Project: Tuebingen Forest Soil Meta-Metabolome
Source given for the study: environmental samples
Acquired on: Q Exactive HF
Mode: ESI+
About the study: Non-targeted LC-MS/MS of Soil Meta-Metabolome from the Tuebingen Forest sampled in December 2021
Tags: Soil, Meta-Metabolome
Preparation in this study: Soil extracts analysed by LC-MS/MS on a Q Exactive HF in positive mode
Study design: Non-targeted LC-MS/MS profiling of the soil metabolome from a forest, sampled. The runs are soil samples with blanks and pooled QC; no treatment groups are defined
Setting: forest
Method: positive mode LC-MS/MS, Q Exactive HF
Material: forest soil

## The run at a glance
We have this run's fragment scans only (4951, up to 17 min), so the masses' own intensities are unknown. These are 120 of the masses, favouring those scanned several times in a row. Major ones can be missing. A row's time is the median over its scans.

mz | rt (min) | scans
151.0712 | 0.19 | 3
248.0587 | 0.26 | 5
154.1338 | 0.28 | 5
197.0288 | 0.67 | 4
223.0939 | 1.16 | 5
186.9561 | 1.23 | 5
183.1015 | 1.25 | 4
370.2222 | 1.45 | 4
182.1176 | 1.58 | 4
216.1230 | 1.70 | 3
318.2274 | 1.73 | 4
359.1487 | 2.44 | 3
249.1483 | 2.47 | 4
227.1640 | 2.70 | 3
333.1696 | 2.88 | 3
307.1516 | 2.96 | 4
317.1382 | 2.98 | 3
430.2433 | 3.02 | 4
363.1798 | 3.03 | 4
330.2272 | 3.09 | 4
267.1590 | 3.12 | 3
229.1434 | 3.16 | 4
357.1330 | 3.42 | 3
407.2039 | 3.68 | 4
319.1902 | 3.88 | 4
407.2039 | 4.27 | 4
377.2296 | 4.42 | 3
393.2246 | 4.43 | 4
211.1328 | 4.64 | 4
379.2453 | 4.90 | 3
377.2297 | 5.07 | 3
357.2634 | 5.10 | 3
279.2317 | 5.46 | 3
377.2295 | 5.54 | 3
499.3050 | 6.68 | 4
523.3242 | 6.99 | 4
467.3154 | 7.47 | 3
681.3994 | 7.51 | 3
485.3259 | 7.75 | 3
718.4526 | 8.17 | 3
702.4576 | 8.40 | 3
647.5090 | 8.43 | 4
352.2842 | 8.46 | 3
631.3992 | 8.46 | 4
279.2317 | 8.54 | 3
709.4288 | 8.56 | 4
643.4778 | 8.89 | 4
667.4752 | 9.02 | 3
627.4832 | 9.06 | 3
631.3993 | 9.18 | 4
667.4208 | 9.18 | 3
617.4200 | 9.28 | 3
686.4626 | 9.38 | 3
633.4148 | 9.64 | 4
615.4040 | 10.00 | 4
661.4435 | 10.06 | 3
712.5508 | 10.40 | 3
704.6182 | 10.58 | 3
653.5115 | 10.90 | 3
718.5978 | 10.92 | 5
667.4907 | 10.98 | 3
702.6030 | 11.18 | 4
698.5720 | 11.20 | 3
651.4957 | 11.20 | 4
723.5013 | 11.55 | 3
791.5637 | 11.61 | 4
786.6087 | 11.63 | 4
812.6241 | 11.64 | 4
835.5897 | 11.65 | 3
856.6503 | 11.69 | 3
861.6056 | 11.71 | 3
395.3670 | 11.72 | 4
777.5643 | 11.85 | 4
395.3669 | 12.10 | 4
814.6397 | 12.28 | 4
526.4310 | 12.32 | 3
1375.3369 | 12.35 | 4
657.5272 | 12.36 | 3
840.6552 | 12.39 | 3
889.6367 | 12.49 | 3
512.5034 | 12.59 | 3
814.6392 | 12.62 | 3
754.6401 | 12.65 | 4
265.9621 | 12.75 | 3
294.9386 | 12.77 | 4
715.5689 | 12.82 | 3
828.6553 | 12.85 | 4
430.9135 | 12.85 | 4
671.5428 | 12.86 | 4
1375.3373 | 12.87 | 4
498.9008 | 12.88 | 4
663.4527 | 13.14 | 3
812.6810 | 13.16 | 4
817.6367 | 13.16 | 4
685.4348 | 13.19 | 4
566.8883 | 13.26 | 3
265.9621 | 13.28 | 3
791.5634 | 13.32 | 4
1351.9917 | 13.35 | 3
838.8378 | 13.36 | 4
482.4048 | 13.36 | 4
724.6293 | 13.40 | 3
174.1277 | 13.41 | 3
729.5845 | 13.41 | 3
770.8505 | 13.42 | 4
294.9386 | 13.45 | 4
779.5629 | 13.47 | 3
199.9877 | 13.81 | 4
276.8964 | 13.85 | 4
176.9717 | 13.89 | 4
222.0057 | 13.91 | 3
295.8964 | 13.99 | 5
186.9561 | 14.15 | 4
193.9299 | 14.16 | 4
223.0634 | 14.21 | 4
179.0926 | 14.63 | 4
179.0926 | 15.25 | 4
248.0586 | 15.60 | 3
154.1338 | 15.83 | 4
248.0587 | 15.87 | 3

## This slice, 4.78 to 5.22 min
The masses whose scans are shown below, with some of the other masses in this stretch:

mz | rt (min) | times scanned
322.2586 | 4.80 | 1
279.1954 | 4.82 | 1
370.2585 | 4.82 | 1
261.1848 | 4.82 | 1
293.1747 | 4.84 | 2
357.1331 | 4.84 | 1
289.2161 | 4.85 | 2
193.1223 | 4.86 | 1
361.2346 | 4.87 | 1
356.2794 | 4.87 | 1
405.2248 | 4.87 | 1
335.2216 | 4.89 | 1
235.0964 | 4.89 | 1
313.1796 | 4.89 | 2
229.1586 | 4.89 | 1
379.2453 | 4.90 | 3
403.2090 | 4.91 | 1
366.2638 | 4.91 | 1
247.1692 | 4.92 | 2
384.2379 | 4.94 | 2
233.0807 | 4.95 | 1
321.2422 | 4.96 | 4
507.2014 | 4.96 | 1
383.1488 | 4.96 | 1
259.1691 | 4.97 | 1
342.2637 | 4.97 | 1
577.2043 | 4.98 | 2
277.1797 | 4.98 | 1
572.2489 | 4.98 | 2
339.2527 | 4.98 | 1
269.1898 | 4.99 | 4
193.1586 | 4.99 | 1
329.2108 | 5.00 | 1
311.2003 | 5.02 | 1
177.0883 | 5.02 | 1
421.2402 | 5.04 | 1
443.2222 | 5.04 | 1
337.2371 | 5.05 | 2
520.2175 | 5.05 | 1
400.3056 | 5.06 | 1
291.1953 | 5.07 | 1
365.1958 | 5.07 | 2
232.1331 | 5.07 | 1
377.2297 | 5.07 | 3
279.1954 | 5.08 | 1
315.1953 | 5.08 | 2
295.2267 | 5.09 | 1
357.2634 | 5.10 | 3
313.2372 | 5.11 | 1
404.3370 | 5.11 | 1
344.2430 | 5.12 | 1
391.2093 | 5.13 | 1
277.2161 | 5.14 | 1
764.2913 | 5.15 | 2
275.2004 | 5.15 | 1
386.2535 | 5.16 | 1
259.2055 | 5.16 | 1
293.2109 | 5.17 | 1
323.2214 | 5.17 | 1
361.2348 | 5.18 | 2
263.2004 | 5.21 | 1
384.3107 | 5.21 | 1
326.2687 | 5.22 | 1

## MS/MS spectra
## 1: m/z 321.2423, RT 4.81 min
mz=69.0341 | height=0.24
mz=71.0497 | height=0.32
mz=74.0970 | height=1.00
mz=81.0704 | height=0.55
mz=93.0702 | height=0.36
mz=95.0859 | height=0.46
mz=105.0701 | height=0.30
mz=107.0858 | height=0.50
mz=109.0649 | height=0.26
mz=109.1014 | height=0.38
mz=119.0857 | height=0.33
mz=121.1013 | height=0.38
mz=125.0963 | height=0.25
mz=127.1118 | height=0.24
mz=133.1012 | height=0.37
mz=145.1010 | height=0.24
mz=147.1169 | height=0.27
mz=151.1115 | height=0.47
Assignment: Likely formula C20H32O3 ([M+H]+, ion C20H33O3+).
Peaks: 151.1115: C10H15O+; 127.1118: C8H15O+; 125.0963: C8H13O+; 119.0857: C9H11+; 109.1014: C8H13+; 109.0649: C7H9O+; 107.0858: C8H11+; 105.0701: C8H9+; 95.0859: C7H11+; 93.0702: C7H9+; 81.0704: C6H9+; 71.0497: C4H7O+; 69.0341: C4H5O+

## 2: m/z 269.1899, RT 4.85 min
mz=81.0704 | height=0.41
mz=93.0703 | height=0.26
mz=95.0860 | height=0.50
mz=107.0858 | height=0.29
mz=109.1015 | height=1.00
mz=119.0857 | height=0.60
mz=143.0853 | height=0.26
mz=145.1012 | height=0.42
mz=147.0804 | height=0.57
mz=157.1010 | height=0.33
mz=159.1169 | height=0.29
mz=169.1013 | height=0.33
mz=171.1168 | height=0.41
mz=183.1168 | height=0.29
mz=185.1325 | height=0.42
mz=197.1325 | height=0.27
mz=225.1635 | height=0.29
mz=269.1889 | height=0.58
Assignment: The ion is C19H25O+.
Peaks: 269.1889: C19H25O+ precursor; 225.1635: C17H21+ (loss of C2H4O); 197.1325: C15H17+ (loss of C4H8O); 185.1325: C14H17+ (loss of C5H8O); 183.1168: C14H15+ (loss of C5H10O); 169.1013: C13H13+; 147.0804: C10H11O+; 143.0853: C11H11+; 119.0857: C9H11+; 109.1015: C8H13+; 107.0858: C8H11+; 95.0860: C7H11+; 93.0703: C7H9+; 81.0704: C6H9+

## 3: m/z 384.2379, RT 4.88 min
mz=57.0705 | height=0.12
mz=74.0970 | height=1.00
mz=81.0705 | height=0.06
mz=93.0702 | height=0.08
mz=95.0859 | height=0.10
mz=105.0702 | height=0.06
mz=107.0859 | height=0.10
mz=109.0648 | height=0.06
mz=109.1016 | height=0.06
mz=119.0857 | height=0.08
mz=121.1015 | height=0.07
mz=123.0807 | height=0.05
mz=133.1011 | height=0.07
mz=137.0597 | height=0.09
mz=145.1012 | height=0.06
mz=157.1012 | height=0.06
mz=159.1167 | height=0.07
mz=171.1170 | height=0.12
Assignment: The ion is C20H34NO6+.
Peaks: 137.0597: C8H9O2+; 123.0807: C8H11O+; 119.0857: C9H11+; 109.1016: C8H13+; 109.0648: C7H9O+; 107.0859: C8H11+; 105.0702: C8H9+; 95.0859: C7H11+; 93.0702: C7H9+; 81.0705: C6H9+; 57.0705: C4H9+

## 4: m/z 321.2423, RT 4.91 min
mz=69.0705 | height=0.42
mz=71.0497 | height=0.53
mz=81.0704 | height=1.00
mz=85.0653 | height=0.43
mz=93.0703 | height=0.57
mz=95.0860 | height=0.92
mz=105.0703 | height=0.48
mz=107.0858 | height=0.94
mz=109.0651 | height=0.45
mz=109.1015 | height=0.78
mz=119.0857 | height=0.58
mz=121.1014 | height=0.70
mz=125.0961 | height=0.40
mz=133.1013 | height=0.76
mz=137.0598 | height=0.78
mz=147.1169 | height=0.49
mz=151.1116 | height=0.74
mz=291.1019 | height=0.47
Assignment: The ion is C20H33O3+.
Peaks: 151.1116: C10H15O+; 137.0598: C8H9O2+; 125.0961: C8H13O+; 119.0857: C9H11+; 109.1015: C8H13+; 109.0651: C7H9O+; 107.0858: C8H11+; 105.0703: C8H9+; 95.0860: C7H11+; 93.0703: C7H9+; 85.0653: C5H9O+; 81.0704: C6H9+; 71.0497: C4H7O+; 69.0705: C5H9+

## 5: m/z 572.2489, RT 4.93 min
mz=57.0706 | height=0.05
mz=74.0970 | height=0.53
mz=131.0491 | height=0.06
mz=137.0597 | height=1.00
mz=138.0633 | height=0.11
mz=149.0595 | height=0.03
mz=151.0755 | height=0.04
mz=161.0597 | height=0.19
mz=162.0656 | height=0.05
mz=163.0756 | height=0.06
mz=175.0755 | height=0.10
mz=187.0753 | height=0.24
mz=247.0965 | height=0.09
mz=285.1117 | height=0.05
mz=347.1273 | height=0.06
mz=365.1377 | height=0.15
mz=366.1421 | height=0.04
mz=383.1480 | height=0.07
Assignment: The ion is C30H38NO10+.
Peaks: 347.1273: C22H19O4+; 285.1117: C17H17O4+; 247.0965: C14H15O4+; 187.0753: C12H11O2+; 175.0755: C11H11O2+; 163.0756: C10H11O2+; 161.0597: C10H9O2+; 151.0755: C9H11O2+; 137.0597: C8H9O2+; 131.0491: C9H7O+; 57.0706: C4H9+

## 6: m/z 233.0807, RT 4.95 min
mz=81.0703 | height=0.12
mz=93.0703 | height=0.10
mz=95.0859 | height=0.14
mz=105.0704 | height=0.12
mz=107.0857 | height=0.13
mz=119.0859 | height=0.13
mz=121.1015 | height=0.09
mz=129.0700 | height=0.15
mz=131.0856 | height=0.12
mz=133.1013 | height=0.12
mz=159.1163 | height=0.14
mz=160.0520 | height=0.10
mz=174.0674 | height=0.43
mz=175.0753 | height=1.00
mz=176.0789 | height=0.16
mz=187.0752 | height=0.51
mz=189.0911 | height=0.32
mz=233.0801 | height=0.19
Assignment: The ion is C13H13O4+.
Peaks: 233.0801: C13H13O4+ precursor; 189.0911: C12H13O2+ (loss of CO2); 187.0752: C12H11O2+ (loss of CH2O2); 175.0753: C11H11O2+ (loss of C2H2O2); 174.0674: C11H10O2+•; 160.0520: C10H8O2+•; 129.0700: C10H9+; 119.0859: C9H11+; 105.0704: C8H9+; 93.0703: C7H9+; 81.0703: C6H9+

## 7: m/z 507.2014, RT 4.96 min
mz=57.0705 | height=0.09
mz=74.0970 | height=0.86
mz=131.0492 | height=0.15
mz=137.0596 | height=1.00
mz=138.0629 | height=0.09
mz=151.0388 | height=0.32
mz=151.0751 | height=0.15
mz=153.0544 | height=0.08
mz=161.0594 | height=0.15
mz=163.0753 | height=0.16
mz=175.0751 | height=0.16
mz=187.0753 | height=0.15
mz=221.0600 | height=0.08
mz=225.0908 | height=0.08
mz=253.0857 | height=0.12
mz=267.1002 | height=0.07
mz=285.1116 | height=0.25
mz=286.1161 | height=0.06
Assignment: Likely formula C29H30O8 ([M+H]+, ion C29H31O8+).
Peaks: 285.1116: C17H17O4+; 253.0857: C16H13O3+; 225.0908: C15H13O2+; 221.0600: C15H9O2+; 187.0753: C12H11O2+; 175.0751: C11H11O2+; 163.0753: C10H11O2+; 161.0594: C10H9O2+; 153.0544: C8H9O3+; 151.0751: C9H11O2+; 151.0388: C8H7O3+; 137.0596: C8H9O2+; 131.0492: C9H7O+; 57.0705: C4H9+

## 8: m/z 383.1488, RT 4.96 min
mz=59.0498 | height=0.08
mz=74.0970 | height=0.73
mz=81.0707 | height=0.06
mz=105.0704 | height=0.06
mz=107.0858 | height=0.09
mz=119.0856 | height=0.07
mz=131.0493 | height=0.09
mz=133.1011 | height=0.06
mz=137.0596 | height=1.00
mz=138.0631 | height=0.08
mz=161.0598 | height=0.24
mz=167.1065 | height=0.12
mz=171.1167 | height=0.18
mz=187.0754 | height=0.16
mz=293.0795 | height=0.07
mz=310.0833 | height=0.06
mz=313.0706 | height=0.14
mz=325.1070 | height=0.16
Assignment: Ion formula probably C22H23O6+.
Peaks: 325.1070: C19H17O5+ (loss of C3H6O); 313.0706: C17H13O6+ (loss of C5H10); 187.0754: C12H11O2+; 167.1065: C10H15O2+; 161.0598: C10H9O2+; 137.0596: C8H9O2+; 131.0493: C9H7O+; 119.0856: C9H11+; 107.0858: C8H11+; 105.0704: C8H9+; 81.0707: C6H9+; 59.0498: C3H7O+

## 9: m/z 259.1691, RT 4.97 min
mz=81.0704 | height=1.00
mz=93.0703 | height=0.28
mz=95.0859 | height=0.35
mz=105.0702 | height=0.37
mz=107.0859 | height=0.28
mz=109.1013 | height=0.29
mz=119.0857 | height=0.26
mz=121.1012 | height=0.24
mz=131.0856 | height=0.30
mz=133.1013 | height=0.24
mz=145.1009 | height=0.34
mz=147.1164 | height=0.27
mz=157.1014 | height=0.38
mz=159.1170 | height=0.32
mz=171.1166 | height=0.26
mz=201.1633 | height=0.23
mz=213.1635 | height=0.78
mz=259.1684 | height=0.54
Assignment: The ion is C17H23O2+.
Peaks: 259.1684: C17H23O2+ precursor; 213.1635: C16H21+ (loss of CH2O2); 201.1633: C15H21+ (loss of C2H2O2); 119.0857: C9H11+; 109.1013: C8H13+; 107.0859: C8H11+; 105.0702: C8H9+; 95.0859: C7H11+; 93.0703: C7H9+; 81.0704: C6H9+

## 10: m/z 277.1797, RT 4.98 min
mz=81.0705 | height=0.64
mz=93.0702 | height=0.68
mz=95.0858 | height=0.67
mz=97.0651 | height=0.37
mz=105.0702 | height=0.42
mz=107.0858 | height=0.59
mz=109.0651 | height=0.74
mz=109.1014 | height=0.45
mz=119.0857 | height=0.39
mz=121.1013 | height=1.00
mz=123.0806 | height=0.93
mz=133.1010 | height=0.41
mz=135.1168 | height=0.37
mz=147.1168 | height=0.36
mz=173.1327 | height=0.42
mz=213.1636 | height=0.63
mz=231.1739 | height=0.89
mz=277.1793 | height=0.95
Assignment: The ion is C17H25O3+.
Peaks: 277.1793: C17H25O3+ precursor; 231.1739: C16H23O+ (loss of CH2O2); 213.1636: C16H21+ (loss of CH2O2 + H2O); 123.0806: C8H11O+; 119.0857: C9H11+; 109.1014: C8H13+; 109.0651: C7H9O+; 107.0858: C8H11+; 105.0702: C8H9+; 97.0651: C6H9O+; 95.0858: C7H11+; 93.0702: C7H9+; 81.0705: C6H9+

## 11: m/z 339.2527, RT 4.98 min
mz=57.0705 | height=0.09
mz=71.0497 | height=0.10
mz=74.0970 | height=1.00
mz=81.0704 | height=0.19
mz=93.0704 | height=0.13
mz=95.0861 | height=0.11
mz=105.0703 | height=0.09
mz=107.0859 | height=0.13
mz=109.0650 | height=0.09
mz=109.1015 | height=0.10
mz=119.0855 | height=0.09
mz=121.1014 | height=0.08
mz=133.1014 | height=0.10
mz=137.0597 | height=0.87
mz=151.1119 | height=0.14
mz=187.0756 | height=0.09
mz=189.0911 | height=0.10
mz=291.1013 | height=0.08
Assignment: Likely formula C20H34O4 ([M+H]+, ion C20H35O4+). This scan alone may not settle the call.
Peaks: 151.1119: C10H15O+; 137.0597: C8H9O2+; 119.0855: C9H11+; 109.1015: C8H13+; 109.0650: C7H9O+; 107.0859: C8H11+; 105.0703: C8H9+; 95.0861: C7H11+; 93.0704: C7H9+; 81.0704: C6H9+; 71.0497: C4H7O+; 57.0705: C4H9+

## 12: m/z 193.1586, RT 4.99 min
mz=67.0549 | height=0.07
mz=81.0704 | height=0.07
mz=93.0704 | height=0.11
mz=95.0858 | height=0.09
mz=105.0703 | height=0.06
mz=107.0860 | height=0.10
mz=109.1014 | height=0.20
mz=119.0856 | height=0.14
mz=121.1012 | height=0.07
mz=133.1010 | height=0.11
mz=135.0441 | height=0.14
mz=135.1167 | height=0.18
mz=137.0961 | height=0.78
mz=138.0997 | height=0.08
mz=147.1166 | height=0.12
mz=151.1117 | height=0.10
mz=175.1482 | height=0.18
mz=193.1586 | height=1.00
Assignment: Likely formula C13H20O ([M+H]+, ion C13H21O+).
Candidates for C13H20O [M+H]+, with the chance of each: Ionone, CC(=O)C=CC1C(C)=CCCC1(C)C, p=42%; 3,5,5-trimethyl-6-(2-methylprop-1-enyl)cyclohex-3-en-1-one, CC(C)=CC1C(=O)CC(C)=CC1(C)C, p=4%; none of these, p=54%
Peaks: 193.1586: C13H21O+ precursor; 175.1482: C13H19+ (loss of H2O); 151.1117: C10H15O+ (loss of C3H6); 137.0961: C9H13O+ (loss of C4H8); 119.0856: C9H11+ (loss of C4H10O); 109.1014: C8H13+ (loss of C5H8O); 107.0860: C8H11+ (loss of C5H10O); 105.0703: C8H9+ (loss of C5H12O); 95.0858: C7H11+ (loss of C6H10O); 93.0704: C7H9+; 81.0704: C6H9+; 67.0549: C5H7+

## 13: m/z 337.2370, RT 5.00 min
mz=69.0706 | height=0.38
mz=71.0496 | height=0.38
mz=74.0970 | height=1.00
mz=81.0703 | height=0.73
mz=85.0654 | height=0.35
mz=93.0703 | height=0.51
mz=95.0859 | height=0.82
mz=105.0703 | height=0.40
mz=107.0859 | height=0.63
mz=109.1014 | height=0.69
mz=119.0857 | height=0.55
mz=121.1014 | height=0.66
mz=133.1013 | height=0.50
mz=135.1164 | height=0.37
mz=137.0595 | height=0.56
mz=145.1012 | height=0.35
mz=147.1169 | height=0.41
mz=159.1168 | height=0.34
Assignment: The ion is C20H33O4+.
Peaks: 137.0595: C8H9O2+; 119.0857: C9H11+; 109.1014: C8H13+; 107.0859: C8H11+; 105.0703: C8H9+; 95.0859: C7H11+; 93.0703: C7H9+; 85.0654: C5H9O+; 81.0703: C6H9+; 71.0496: C4H7O+; 69.0706: C5H9+

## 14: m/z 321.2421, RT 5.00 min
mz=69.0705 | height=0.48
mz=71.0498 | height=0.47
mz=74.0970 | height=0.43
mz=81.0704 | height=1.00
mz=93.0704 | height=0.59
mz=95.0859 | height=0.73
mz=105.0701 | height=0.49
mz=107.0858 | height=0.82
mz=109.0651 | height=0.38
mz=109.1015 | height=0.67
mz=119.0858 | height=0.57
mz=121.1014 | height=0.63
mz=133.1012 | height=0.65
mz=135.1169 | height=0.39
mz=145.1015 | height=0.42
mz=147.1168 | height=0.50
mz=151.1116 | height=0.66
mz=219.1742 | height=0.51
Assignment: The ion is C20H33O3+.
Peaks: 219.1742: C15H23O+; 151.1116: C10H15O+; 119.0858: C9H11+; 109.1015: C8H13+; 109.0651: C7H9O+; 107.0858: C8H11+; 105.0701: C8H9+; 95.0859: C7H11+; 93.0704: C7H9+; 81.0704: C6H9+; 71.0498: C4H7O+; 69.0705: C5H9+

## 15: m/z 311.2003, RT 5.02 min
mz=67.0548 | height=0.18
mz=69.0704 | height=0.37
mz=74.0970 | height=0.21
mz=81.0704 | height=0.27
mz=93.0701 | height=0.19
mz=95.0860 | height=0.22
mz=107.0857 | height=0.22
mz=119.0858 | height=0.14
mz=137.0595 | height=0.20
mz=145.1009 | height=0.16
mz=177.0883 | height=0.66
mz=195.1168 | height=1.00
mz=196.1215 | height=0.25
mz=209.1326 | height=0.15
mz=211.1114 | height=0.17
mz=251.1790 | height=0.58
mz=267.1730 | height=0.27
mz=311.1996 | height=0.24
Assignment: Ion formula probably C21H27O2+.
Peaks: 311.1996: C21H27O2+ precursor; 251.1790: C19H23+ (loss of C2H4O2); 211.1114: C15H15O+; 209.1326: C16H17+; 195.1168: C15H15+; 137.0595: C8H9O2+; 119.0858: C9H11+; 107.0857: C8H11+; 95.0860: C7H11+; 93.0701: C7H9+; 81.0704: C6H9+; 69.0704: C5H9+; 67.0548: C5H7+

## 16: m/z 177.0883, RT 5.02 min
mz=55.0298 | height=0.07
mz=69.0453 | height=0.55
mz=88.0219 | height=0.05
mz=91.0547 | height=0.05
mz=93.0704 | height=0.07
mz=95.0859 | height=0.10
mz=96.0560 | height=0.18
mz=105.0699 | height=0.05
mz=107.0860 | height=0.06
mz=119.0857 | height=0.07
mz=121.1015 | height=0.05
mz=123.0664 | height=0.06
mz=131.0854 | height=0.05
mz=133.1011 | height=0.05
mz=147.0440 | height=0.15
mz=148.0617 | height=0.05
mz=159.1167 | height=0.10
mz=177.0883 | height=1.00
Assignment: Ion formula probably C7H9N6+.
Peaks: 177.0883: C7H9N6+ precursor; 148.0617: C6H6N5+ (loss of CH3N); 123.0664: C5H7N4+ (loss of C2H2N2); 96.0560: C4H6N3+ (loss of C3H3N3); 69.0453: C3H5N2+; 55.0298: C2H3N2+

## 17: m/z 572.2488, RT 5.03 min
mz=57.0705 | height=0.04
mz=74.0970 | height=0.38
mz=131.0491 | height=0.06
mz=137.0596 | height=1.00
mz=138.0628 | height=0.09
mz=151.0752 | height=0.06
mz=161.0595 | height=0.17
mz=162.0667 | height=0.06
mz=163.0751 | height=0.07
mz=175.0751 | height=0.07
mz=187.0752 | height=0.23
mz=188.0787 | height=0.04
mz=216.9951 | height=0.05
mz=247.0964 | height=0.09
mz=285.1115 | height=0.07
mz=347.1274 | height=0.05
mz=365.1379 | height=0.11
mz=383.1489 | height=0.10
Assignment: The ion is C30H38NO10+.
Peaks: 383.1489: C22H23O6+; 365.1379: C22H21O5+; 347.1274: C22H19O4+; 285.1115: C17H17O4+; 247.0964: C14H15O4+; 187.0752: C12H11O2+; 175.0751: C11H11O2+; 163.0751: C10H11O2+; 161.0595: C10H9O2+; 151.0752: C9H11O2+; 137.0596: C8H9O2+; 131.0491: C9H7O+

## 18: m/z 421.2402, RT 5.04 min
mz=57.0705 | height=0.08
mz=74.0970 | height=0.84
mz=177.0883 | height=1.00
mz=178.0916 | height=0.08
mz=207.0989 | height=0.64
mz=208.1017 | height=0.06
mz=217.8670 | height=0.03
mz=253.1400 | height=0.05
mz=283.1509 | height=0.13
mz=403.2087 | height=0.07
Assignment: Tentatively COCOCN(COC)c1nc(N(COC)COC)nc(N(COC)COC)n1 (C16H32N6O7, [M+H]+).
Candidates for C16H32N6O7 [M+H]+, with the chance of each: COCOCN(COC)c1nc(N(COC)COC)nc(N(COC)COC)n1, p=70%; none of these, p=30%
Peaks: 283.1509: C10H23N2O7+; 253.1400: C9H21N2O6+; 207.0989: C8H11N6O+; 177.0883: C7H9N6+; 74.0970: C4H12N+; 57.0705: C4H9+

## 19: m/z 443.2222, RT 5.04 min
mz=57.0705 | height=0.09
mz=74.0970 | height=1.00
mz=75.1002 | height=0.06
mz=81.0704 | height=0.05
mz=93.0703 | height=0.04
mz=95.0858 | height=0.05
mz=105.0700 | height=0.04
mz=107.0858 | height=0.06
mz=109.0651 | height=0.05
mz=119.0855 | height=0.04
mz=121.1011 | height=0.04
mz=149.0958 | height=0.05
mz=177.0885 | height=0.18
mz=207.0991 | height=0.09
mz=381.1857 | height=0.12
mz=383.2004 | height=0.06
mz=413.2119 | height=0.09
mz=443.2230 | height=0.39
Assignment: Comes out with scan 18, and together they fit one molecule, C16H32N6O7, as [M+H]+ there and [M+Na]+ here. Likely COCOCN(COC)c1nc(N(COC)COC)nc(N(COC)COC)n1 (C16H32N6O7, [M+Na]+). Another ion of the same compound would help confirm this.
Peaks: 443.2230: C16H32N6NaO7+ precursor; 413.2119: C15H30N6NaO6+ (loss of CH2O); 381.1857: C14H26N6NaO5+ (loss of C2H6O2); 109.0651: C7H9O+; 107.0858: C8H11+; 105.0700: C8H9+; 95.0858: C7H11+; 81.0704: C6H9+; 74.0970: C4H12N+; 57.0705: C4H9+

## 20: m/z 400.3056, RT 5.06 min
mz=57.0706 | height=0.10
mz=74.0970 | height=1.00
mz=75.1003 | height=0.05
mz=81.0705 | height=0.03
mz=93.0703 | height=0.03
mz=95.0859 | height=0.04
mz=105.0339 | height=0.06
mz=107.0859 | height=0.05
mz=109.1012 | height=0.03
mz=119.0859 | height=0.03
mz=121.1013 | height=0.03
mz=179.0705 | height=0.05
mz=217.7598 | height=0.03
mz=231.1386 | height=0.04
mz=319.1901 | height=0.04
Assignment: The ion is C22H42NO5+.
Peaks: 179.0705: C10H11O3+; 107.0859: C8H11+; 105.0339: C7H5O+; 57.0706: C4H9+

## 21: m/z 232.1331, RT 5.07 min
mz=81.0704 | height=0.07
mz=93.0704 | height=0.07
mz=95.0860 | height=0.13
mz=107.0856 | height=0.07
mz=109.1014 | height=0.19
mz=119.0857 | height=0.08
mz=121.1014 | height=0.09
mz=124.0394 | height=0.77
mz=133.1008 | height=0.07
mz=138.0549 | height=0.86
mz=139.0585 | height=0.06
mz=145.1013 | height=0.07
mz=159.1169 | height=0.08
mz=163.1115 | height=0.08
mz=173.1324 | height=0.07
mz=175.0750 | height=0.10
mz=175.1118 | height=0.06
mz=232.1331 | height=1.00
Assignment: Likely formula C14H17NO2 ([M+H]+, ion C14H18NO2+).
Peaks: 232.1331: C14H18NO2+ precursor; 175.1118: C12H15O+ (loss of C2H3NO); 175.0750: C11H11O2+ (loss of C3H7N); 163.1115: C11H15O+ (loss of C3H3NO); 138.0549: C7H8NO2+ (loss of C7H10); 124.0394: C6H6NO2+; 119.0857: C9H11+; 109.1014: C8H13+; 107.0856: C8H11+; 95.0860: C7H11+; 93.0704: C7H9+; 81.0704: C6H9+

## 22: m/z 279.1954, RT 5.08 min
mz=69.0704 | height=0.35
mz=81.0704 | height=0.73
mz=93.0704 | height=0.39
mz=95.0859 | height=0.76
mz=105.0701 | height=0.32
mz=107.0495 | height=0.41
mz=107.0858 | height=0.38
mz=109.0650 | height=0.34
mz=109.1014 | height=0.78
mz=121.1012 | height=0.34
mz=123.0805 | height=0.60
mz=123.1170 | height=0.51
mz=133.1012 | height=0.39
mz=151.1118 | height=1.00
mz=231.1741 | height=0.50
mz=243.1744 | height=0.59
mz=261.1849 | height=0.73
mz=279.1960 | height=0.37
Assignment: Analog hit: FA 18:2;O3 | [M+H-2H2O]+ | delta -14.0157 | -CH2. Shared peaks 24, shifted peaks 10. That gives C17H27O3+. The formula is firmer than the structure.
Peaks: 279.1960: C17H27O3+ precursor; 261.1849: C17H25O2+ (loss of H2O); 243.1744: C17H23O+ (loss of 2 H2O); 151.1118: C10H15O+; 123.0805: C8H11O+; 109.1014: C8H13+; 109.0650: C7H9O+; 107.0858: C8H11+; 107.0495: C7H7O+; 105.0701: C8H9+; 95.0859: C7H11+; 93.0704: C7H9+; 81.0704: C6H9+; 69.0704: C5H9+

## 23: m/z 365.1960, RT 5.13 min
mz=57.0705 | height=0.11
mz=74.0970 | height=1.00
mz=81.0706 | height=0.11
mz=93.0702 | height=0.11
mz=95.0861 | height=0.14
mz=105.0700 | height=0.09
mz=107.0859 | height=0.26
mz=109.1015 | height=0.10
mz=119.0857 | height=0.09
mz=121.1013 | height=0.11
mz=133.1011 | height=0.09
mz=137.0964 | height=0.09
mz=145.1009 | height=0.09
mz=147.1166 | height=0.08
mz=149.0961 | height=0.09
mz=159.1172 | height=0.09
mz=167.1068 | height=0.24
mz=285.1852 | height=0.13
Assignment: Likely formula C20H28O6 ([M+H]+, ion C20H29O6+).
Peaks: 285.1852: C19H25O2+ (loss of CH4O4); 167.1068: C10H15O2+; 137.0964: C9H13O+; 119.0857: C9H11+; 109.1015: C8H13+; 107.0859: C8H11+; 105.0700: C8H9+; 95.0861: C7H11+; 93.0702: C7H9+; 81.0706: C6H9+; 57.0705: C4H9+

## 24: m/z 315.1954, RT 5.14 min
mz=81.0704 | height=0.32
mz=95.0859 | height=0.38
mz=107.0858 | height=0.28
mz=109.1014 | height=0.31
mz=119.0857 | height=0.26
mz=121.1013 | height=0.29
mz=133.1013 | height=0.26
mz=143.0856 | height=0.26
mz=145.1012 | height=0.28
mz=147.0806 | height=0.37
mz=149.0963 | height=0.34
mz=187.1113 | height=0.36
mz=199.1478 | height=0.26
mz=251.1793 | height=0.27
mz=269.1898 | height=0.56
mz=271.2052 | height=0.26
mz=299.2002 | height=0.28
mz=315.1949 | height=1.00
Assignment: The ion is C20H27O3+.
Peaks: 315.1949: C20H27O3+ precursor; 271.2052: C19H27O+ (loss of CO2); 269.1898: C19H25O+ (loss of CH2O2); 251.1793: C19H23+ (loss of CH2O2 + H2O); 199.1478: C15H19+; 187.1113: C13H15O+; 147.0806: C10H11O+; 143.0856: C11H11+; 119.0857: C9H11+; 109.1014: C8H13+; 107.0858: C8H11+; 95.0859: C7H11+; 81.0704: C6H9+

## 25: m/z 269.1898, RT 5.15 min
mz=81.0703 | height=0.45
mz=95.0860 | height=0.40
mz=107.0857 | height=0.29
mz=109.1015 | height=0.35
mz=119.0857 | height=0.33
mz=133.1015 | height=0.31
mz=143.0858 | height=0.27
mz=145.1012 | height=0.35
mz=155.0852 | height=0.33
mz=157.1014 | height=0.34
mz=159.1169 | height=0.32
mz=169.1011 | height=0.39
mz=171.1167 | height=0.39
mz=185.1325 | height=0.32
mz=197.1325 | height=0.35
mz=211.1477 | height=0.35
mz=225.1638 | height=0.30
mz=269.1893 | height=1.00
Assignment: The ion is C19H25O+.
Peaks: 269.1893: C19H25O+ precursor; 225.1638: C17H21+ (loss of C2H4O); 211.1477: C16H19+ (loss of C3H6O); 197.1325: C15H17+ (loss of C4H8O); 185.1325: C14H17+ (loss of C5H8O); 169.1011: C13H13+; 155.0852: C12H11+; 143.0858: C11H11+; 119.0857: C9H11+; 109.1015: C8H13+; 107.0857: C8H11+; 95.0860: C7H11+; 81.0703: C6H9+

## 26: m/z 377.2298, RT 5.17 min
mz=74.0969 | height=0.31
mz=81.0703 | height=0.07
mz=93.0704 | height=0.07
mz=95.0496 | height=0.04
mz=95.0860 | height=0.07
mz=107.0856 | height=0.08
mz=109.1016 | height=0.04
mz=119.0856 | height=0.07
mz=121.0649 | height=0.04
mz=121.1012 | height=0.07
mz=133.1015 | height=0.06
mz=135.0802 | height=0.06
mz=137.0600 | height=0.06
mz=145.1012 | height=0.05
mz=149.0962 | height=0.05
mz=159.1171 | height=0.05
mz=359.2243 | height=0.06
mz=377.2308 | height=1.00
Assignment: Likely formula C20H34O5 ([M+Na]+, ion C20H34NaO5+).
Peaks: 377.2308: C20H34NaO5+ precursor; 137.0600: C8H9O2+; 135.0802: C9H11O+; 121.0649: C8H9O+; 119.0856: C9H11+; 109.1016: C8H13+; 107.0856: C8H11+; 95.0860: C7H11+; 95.0496: C6H7O+; 93.0704: C7H9+; 81.0703: C6H9+

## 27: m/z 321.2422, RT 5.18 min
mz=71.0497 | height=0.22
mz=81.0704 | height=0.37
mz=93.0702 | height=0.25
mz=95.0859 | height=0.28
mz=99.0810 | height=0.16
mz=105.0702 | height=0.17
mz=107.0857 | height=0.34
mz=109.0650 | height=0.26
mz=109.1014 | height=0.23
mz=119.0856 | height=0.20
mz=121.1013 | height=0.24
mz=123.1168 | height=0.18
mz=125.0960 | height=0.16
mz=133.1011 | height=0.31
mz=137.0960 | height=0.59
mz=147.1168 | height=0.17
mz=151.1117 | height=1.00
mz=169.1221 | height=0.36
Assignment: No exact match. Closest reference: FA 18:3;O ([M+H-H2O]+ 277.2162), shifted by +44.0262 (+C2H4O). (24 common, 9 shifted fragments) Ion formula C20H33O3+. The scaffold is a hypothesis.
Peaks: 151.1117: C10H15O+; 137.0960: C9H13O+; 125.0960: C8H13O+; 119.0856: C9H11+; 109.1014: C8H13+; 109.0650: C7H9O+; 107.0857: C8H11+; 105.0702: C8H9+; 99.0810: C6H11O+; 95.0859: C7H11+; 93.0702: C7H9+; 81.0704: C6H9+; 71.0497: C4H7O+

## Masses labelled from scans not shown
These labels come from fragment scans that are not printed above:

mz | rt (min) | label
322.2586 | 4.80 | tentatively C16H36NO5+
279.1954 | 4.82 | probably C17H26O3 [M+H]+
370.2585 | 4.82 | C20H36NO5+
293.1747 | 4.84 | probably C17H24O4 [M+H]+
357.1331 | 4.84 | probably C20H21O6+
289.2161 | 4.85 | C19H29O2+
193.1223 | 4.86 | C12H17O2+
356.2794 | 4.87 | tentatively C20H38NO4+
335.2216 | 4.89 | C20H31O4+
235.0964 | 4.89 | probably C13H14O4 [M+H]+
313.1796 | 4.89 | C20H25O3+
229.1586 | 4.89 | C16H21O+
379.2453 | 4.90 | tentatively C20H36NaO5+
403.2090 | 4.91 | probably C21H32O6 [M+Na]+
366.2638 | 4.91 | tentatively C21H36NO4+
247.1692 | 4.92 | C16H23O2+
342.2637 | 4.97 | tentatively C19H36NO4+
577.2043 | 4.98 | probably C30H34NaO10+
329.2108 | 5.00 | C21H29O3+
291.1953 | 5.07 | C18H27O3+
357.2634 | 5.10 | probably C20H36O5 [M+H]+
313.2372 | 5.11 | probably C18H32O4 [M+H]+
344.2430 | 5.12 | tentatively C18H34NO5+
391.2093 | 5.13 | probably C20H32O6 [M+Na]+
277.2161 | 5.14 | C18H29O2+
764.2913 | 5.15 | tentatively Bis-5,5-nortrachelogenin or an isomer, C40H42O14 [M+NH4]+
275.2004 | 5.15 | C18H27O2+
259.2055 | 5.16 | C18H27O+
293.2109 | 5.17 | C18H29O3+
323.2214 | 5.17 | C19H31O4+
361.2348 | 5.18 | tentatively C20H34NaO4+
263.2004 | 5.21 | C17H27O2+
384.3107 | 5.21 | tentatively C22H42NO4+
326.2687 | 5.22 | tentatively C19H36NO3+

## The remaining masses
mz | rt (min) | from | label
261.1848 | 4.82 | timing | probably [M+H-H2O]+ of the molecule that gives 279.1954 (C17H26O3)
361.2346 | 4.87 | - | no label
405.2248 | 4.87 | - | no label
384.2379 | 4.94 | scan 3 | C20H34NO6+
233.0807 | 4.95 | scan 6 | C13H13O4+
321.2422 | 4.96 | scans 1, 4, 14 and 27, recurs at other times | probably C20H32O3 [M+H]+ (perhaps background, or a peak's tail)
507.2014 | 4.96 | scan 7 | probably C29H30O8 [M+H]+
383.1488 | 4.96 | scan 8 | tentatively C22H23O6+
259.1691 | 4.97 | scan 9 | C17H23O2+
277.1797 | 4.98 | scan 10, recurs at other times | C17H25O3+ (perhaps background, or a peak's tail)
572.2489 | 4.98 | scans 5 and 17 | C30H38NO10+
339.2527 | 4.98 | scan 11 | probably C20H34O4 [M+H]+
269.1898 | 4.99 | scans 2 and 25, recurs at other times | C19H25O+ (perhaps background, or a peak's tail)
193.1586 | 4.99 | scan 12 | probably C13H20O [M+H]+
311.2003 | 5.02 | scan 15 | tentatively C21H27O2+
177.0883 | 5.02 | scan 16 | tentatively C7H9N6+
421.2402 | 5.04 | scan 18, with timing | probably [M+H]+ of the molecule that gives 443.2222 (likely COCOCN(COC)c1nc(N(COC)COC)nc(N(COC)COC)n1), usually a lab contaminant
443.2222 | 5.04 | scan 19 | likely COCOCN(COC)c1nc(N(COC)COC)nc(N(COC)COC)n1, C16H32N6O7 [M+Na]+, usually a lab contaminant
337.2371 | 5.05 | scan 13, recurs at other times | C20H33O4+ (perhaps background, or a peak's tail)
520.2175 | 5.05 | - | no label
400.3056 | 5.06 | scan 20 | C22H42NO5+
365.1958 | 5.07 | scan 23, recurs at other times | probably C20H28O6 [M+H]+ (perhaps background, or a peak's tail)
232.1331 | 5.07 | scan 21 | probably C14H17NO2 [M+H]+
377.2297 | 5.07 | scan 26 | probably C20H34O5 [M+Na]+
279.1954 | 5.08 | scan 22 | C17H27O3+
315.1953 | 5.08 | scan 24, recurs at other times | C20H27O3+ (perhaps background, or a peak's tail)
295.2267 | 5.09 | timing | probably [M+H-H2O]+ of the molecule that gives 313.2372 (C18H32O4)
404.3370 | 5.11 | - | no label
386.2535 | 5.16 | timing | probably [M+NH4]+ of the molecule that gives 391.2093 (C20H32O6)

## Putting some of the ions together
- At 4.82 min, 2 masses probably come from one molecule, C17H26O3: 279.1954 [M+H]+ and 261.1848 [M+H-H2O]+.
- At 5.04 min, 2 masses probably come from one molecule, likely COCOCN(COC)c1nc(N(COC)COC)nc(N(COC)COC)n1 (C16H32N6O7), usually a lab contaminant: 443.2222 [M+Na]+ and 421.2402 [M+H]+.
- At 5.11 min, 2 masses probably come from one molecule, C18H32O4: 313.2372 [M+H]+ and 295.2267 [M+H-H2O]+.
- At 5.13 min, 2 masses probably come from one molecule, C20H32O6: 391.2093 [M+Na]+ and 386.2535 [M+NH4]+.